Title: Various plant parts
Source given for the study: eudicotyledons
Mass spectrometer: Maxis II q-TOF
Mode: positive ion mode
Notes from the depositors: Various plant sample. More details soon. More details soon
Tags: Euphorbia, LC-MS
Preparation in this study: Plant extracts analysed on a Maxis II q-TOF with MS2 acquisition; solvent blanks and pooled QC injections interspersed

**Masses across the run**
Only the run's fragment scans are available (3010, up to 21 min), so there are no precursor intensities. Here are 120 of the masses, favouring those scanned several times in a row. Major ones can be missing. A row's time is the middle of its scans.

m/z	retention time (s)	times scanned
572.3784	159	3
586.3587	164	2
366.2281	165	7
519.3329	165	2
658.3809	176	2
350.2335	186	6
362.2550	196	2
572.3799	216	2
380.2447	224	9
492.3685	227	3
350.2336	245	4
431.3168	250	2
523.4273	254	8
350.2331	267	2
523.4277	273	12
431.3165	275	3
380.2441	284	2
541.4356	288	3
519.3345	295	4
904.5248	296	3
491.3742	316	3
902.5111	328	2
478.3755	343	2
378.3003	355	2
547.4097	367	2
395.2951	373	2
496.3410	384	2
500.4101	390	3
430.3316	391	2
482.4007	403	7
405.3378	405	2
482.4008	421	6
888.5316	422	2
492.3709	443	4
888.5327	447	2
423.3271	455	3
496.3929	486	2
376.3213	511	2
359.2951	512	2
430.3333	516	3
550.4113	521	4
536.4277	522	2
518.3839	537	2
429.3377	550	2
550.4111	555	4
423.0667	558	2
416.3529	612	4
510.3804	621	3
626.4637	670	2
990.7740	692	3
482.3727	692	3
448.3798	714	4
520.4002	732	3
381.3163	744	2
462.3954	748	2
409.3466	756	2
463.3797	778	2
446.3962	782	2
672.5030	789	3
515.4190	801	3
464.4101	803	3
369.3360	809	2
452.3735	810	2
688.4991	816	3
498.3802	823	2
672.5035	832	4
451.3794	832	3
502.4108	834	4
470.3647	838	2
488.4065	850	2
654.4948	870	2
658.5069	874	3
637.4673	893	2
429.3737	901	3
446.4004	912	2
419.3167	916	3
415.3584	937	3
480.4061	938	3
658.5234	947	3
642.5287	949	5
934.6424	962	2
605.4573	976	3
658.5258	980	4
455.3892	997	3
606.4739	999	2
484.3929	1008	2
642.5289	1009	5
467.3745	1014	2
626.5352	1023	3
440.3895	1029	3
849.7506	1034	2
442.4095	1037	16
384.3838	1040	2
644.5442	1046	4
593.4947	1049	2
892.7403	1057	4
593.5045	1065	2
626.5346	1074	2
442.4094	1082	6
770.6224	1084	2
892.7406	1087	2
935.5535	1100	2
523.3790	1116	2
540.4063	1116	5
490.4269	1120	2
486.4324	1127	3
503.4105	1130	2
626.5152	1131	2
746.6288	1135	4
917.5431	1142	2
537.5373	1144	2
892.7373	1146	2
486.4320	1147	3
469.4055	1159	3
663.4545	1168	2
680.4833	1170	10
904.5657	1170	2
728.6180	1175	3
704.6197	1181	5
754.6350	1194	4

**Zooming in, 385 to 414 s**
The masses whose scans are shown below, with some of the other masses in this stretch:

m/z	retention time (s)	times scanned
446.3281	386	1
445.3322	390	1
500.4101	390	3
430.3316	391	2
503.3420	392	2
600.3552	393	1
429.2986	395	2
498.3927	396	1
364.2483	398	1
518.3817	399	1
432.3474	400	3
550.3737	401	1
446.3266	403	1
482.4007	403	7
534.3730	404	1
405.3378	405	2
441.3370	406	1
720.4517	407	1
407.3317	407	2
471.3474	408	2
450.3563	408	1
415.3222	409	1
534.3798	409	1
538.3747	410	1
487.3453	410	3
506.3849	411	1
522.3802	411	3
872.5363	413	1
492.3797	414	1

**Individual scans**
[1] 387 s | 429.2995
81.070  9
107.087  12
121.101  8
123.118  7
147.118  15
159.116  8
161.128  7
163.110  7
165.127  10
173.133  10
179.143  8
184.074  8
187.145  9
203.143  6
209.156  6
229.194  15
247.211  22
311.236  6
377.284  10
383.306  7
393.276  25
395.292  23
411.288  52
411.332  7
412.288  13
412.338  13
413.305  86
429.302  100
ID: Ion formula probably C27H41O4+.

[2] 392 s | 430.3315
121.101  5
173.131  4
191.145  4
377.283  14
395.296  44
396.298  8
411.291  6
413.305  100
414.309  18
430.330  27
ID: Likely formula C27H40O3 ([M+NH4]+, ion C27H44NO3+).
Peaks:
  377.283 C27H37O+ (loss of 2 H2O + NH3)
  395.296 C27H39O2+ (loss of H2O + NH3)
  413.305 C27H41O3+ (loss of NH3)
  430.330 precursor

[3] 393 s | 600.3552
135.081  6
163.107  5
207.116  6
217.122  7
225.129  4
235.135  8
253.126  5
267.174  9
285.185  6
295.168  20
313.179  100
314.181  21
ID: Low-mass fragments fit 163.107 C6H15N2O3+, 135.081 C9H11O+.

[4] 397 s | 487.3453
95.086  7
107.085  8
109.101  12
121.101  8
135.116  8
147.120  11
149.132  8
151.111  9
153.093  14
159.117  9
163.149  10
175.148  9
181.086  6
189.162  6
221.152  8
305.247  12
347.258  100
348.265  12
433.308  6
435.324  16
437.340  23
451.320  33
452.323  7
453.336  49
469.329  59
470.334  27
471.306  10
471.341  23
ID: Ion formula probably C30H47O5+. This scan alone may not settle the call.
Peaks:
  95.086 C7H11+
  107.085 C8H11+
  109.101 C8H13+
  159.117 C12H15+
  181.086 C10H13O3+
  305.247 C20H33O2+ (loss of C10H14O3)
  347.258 C22H35O3+ (loss of C8H12O2)
  348.265 C22H36O3+•
  433.308 C30H41O2+ (loss of 3 H2O)
  451.320 C30H43O3+ (loss of 2 H2O)
  469.329 C30H45O4+ (loss of H2O)

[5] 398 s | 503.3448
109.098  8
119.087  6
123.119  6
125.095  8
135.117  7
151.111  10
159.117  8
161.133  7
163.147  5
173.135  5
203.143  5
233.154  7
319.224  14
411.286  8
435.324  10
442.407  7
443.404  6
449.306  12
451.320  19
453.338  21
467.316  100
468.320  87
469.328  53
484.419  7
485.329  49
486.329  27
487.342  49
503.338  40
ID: Low-mass fragments fit 159.117 C12H15+.

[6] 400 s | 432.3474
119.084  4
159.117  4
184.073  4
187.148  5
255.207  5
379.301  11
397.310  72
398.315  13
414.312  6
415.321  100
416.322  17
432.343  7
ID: Likely formula C27H42O3 ([M+NH4]+, ion C27H46NO3+).
Peaks:
  159.117 C12H15+
  187.148 C14H19+
  379.301 C27H39O+ (loss of 2 H2O + NH3)
  397.310 C27H41O2+ (loss of H2O + NH3)
  415.321 C27H43O3+ (loss of NH3)
  432.343 precursor

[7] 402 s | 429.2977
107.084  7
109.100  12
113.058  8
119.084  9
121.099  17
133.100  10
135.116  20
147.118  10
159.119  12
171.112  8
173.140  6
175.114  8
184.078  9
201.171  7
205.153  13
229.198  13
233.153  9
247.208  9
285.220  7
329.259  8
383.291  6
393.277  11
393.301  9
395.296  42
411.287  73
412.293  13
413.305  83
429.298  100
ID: Ion formula probably C25H42NaO4+.

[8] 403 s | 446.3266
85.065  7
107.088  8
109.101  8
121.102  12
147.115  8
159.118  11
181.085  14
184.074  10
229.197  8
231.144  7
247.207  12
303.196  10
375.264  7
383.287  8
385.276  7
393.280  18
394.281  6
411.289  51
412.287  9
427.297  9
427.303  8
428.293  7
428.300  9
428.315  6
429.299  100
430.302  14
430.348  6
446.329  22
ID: Ion formula C27H44NO4+; adduct and structure open.
Peaks:
  85.065 C5H9O+
  109.101 C8H13+
  303.196 C19H27O3+ (loss of C8H17NO)
  393.280 C27H37O2+ (loss of 2 H2O + NH3)
  411.289 C27H39O3+ (loss of H2O + NH3)
  428.315 C27H42NO3+ (loss of H2O)
  429.299 C27H41O4+ (loss of NH3)
  446.329 precursor

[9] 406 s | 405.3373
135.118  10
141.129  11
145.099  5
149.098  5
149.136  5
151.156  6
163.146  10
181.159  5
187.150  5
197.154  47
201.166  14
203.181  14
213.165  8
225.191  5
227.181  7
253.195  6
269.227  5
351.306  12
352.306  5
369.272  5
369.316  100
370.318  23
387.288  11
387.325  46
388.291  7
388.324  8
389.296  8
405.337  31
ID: Ion formula probably C26H45O3+.
Peaks:
  181.159 C12H21O+
  197.154 C12H21O2+
  213.165 C16H21+
  351.306 C26H39+ (loss of 3 H2O)
  369.316 C26H41O+ (loss of 2 H2O)
  387.325 C26H43O2+ (loss of H2O)
  405.337 precursor

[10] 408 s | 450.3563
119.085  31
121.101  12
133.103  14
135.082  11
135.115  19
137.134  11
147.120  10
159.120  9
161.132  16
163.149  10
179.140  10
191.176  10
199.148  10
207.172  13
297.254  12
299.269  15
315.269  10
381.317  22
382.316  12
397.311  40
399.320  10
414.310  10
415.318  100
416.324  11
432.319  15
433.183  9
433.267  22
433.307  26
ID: Ion formula probably C27H48NO4+. This scan alone may not settle the call.

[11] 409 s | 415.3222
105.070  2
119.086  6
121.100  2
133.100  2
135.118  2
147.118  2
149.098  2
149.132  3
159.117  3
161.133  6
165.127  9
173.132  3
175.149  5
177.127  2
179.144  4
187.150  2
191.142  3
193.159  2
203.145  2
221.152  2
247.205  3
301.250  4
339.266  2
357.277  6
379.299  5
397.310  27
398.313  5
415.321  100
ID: Ion formula C27H43O3+; adduct and structure open.
Peaks:
  105.070 C8H9+
  119.086 C9H11+
  159.117 C12H15+
  165.127 C11H17O+
  173.132 C13H17+
  177.127 C12H17O+
  179.144 C12H19O+
  191.142 C13H19O+
  193.159 C13H21O+
  247.205 C17H27O+ (loss of C10H16O2)
  357.277 C24H37O2+ (loss of C3H6O)
  379.299 C27H39O+ (loss of 2 H2O)
  397.310 C27H41O2+ (loss of H2O)
  415.321 precursor

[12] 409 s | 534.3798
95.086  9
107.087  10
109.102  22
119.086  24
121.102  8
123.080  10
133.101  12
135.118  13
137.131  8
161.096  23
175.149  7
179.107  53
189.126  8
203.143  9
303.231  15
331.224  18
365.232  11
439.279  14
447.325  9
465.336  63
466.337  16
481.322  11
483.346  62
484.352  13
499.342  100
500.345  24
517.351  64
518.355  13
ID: Likely formula C31H48O6 ([M+NH4]+, ion C31H52NO6+).
Peaks:
  95.086 C7H11+
  109.102 C8H13+
  119.086 C9H11+
  123.080 C8H11O+
  161.096 C11H13O+
  179.107 C11H15O2+
  203.143 C14H19O+
  303.231 C20H31O2+
  365.232 C21H33O5+ (loss of C10H19NO)
  499.342 C31H47O5+ (loss of H2O + NH3)
  517.351 C31H49O6+ (loss of NH3)

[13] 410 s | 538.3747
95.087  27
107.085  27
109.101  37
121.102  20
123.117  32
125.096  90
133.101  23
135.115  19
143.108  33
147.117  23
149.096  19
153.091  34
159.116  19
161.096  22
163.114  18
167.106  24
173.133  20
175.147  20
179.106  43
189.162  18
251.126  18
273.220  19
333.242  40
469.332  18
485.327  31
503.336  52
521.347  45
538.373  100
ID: Ion formula probably C30H52NO7+.
Peaks:
  107.085 C8H11+
  109.101 C8H13+
  125.096 C8H13O+
  143.108 C8H15O2+
  149.096 C10H13O+
  153.091 C9H13O2+
  159.116 C12H15+
  161.096 C11H13O+
  167.106 C10H15O2+
  173.133 C13H17+
  179.106 C11H15O2+
  273.220 C19H29O+
  333.242 C21H33O3+
  485.327 C30H45O5+ (loss of 2 H2O + NH3)
  503.336 C30H47O6+ (loss of H2O + NH3)
  521.347 C30H49O7+ (loss of NH3)
  538.373 precursor

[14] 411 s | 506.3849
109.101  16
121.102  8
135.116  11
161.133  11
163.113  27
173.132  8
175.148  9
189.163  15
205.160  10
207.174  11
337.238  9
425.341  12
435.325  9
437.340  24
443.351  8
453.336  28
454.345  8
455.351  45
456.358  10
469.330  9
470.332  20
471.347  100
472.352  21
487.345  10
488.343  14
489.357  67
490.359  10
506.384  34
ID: Ion formula probably C30H52NO5+.
Peaks:
  109.101 C8H13+
  163.113 C11H15O+
  173.132 C13H17+
  189.163 C14H21+
  207.174 C14H23O+
  337.238 C20H33O4+ (loss of C10H19NO)
  425.341 C29H45O2+
  435.325 C30H43O2+
  443.351 C29H47O3+ (loss of CH5NO2)
  453.336 C30H45O3+ (loss of 2 H2O + NH3)
  471.347 C30H47O4+ (loss of H2O + NH3)
  489.357 C30H49O5+ (loss of NH3)
  506.384 precursor

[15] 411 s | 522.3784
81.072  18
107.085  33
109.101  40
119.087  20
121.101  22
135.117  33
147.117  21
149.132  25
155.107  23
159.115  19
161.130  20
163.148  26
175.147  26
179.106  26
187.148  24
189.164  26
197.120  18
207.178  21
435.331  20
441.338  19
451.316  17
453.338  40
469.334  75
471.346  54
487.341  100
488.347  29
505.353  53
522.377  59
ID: Likely formula C30H48O6 ([M+NH4]+, ion C30H52NO6+).
Peaks:
  107.085 C8H11+
  109.101 C8H13+
  155.107 C9H15O2+
  179.106 C11H15O2+
  187.148 C14H19+
  189.164 C14H21+
  197.120 C14H15N+•
  441.338 C29H45O3+
  469.334 C30H45O4+ (loss of 2 H2O + NH3)
  487.341 C30H47O5+ (loss of H2O + NH3)
  505.353 C30H49O6+ (loss of NH3)
  522.377 precursor

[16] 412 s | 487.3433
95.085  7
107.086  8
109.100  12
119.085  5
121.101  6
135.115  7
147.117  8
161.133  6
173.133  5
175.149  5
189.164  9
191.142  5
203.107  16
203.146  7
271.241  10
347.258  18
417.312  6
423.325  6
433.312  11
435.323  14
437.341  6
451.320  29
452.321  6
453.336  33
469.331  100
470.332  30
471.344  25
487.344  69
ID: Ion formula C30H47O5+; adduct and structure open.
Peaks:
  95.085 C7H11+
  107.086 C8H11+
  109.100 C8H13+
  119.085 C9H11+
  173.133 C13H17+
  189.164 C14H21+
  203.107 C13H15O2+
  271.241 C20H31+
  347.258 C22H35O3+ (loss of C8H12O2)
  423.325 C29H43O2+ (loss of CH2O2 + H2O)
  433.312 C30H41O2+ (loss of 3 H2O)
  451.320 C30H43O3+ (loss of 2 H2O)
  469.331 C30H45O4+ (loss of H2O)
  487.344 precursor

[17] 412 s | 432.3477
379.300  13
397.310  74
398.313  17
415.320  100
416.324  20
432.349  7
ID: Ion formula C27H46NO3+; adduct and structure open. Class: Steroids and steroid derivatives.
Peaks:
  379.300 C27H39O+ (loss of 2 H2O + NH3)
  397.310 C27H41O2+ (loss of H2O + NH3)
  415.320 C27H43O3+ (loss of NH3)
  432.349 precursor

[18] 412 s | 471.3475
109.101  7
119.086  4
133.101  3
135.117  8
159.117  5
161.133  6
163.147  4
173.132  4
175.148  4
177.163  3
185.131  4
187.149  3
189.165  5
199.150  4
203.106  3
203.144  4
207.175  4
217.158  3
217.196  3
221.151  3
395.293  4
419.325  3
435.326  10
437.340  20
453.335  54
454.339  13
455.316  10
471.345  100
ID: Ion formula C30H47O4+; adduct and structure open.
Peaks:
  109.101 C8H13+
  119.086 C9H11+
  159.117 C12H15+
  173.132 C13H17+
  187.149 C14H19+
  189.165 C14H21+
  203.106 C13H15O2+
  203.144 C14H19O+
  207.175 C14H23O+
  217.158 C15H21O+
  217.196 C16H25+
  395.293 C27H39O2+ (loss of C3H8O2)
  435.326 C30H43O2+ (loss of 2 H2O)
  453.335 C30H45O3+ (loss of H2O)
  455.316 C29H43O4+ (loss of CH4)
  471.345 precursor

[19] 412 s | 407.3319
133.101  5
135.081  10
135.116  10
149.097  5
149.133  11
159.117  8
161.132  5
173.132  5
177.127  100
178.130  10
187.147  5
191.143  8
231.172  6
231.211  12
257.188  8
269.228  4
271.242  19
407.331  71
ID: Ion formula probably C29H43O+.
Peaks:
  135.081 C9H11O+
  149.097 C10H13O+
  159.117 C12H15+
  173.132 C13H17+
  177.127 C12H17O+
  187.147 C14H19+
  191.143 C13H19O+
  231.211 C17H27+ (loss of C12H16O)
  271.242 C20H31+ (loss of C9H12O)
  407.331 precursor

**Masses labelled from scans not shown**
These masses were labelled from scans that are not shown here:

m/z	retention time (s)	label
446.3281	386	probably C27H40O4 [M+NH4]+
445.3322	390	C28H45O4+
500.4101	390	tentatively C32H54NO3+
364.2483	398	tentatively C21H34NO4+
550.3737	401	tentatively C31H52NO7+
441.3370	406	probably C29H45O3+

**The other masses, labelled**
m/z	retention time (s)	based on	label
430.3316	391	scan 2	probably C27H40O3 [M+NH4]+
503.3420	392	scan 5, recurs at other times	unlabelled (perhaps background, or a peak's tail)
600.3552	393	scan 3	unlabelled
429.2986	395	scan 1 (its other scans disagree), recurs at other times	tentatively C27H41O4+ (perhaps background, or a peak's tail)
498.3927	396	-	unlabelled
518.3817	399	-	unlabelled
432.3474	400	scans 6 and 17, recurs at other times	probably C27H42O3 [M+NH4]+ (perhaps background, or a peak's tail)
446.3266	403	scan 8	C27H44NO4+
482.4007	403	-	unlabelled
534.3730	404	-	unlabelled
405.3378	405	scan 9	tentatively C26H45O3+
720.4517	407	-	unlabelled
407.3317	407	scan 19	tentatively C29H43O+
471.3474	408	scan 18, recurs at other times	C30H47O4+ (perhaps background, or a peak's tail)
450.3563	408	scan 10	tentatively C27H48NO4+
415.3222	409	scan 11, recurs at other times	C27H43O3+ (perhaps background, or a peak's tail)
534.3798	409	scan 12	probably C31H48O6 [M+NH4]+
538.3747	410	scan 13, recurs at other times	tentatively C30H52NO7+ (perhaps background, or a peak's tail)
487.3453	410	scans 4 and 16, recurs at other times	tentatively C30H47O5+ (perhaps background, or a peak's tail)
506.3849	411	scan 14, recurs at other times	tentatively C30H52NO5+ (perhaps background, or a peak's tail)
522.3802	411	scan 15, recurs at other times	probably C30H48O6 [M+NH4]+ (perhaps background, or a peak's tail)
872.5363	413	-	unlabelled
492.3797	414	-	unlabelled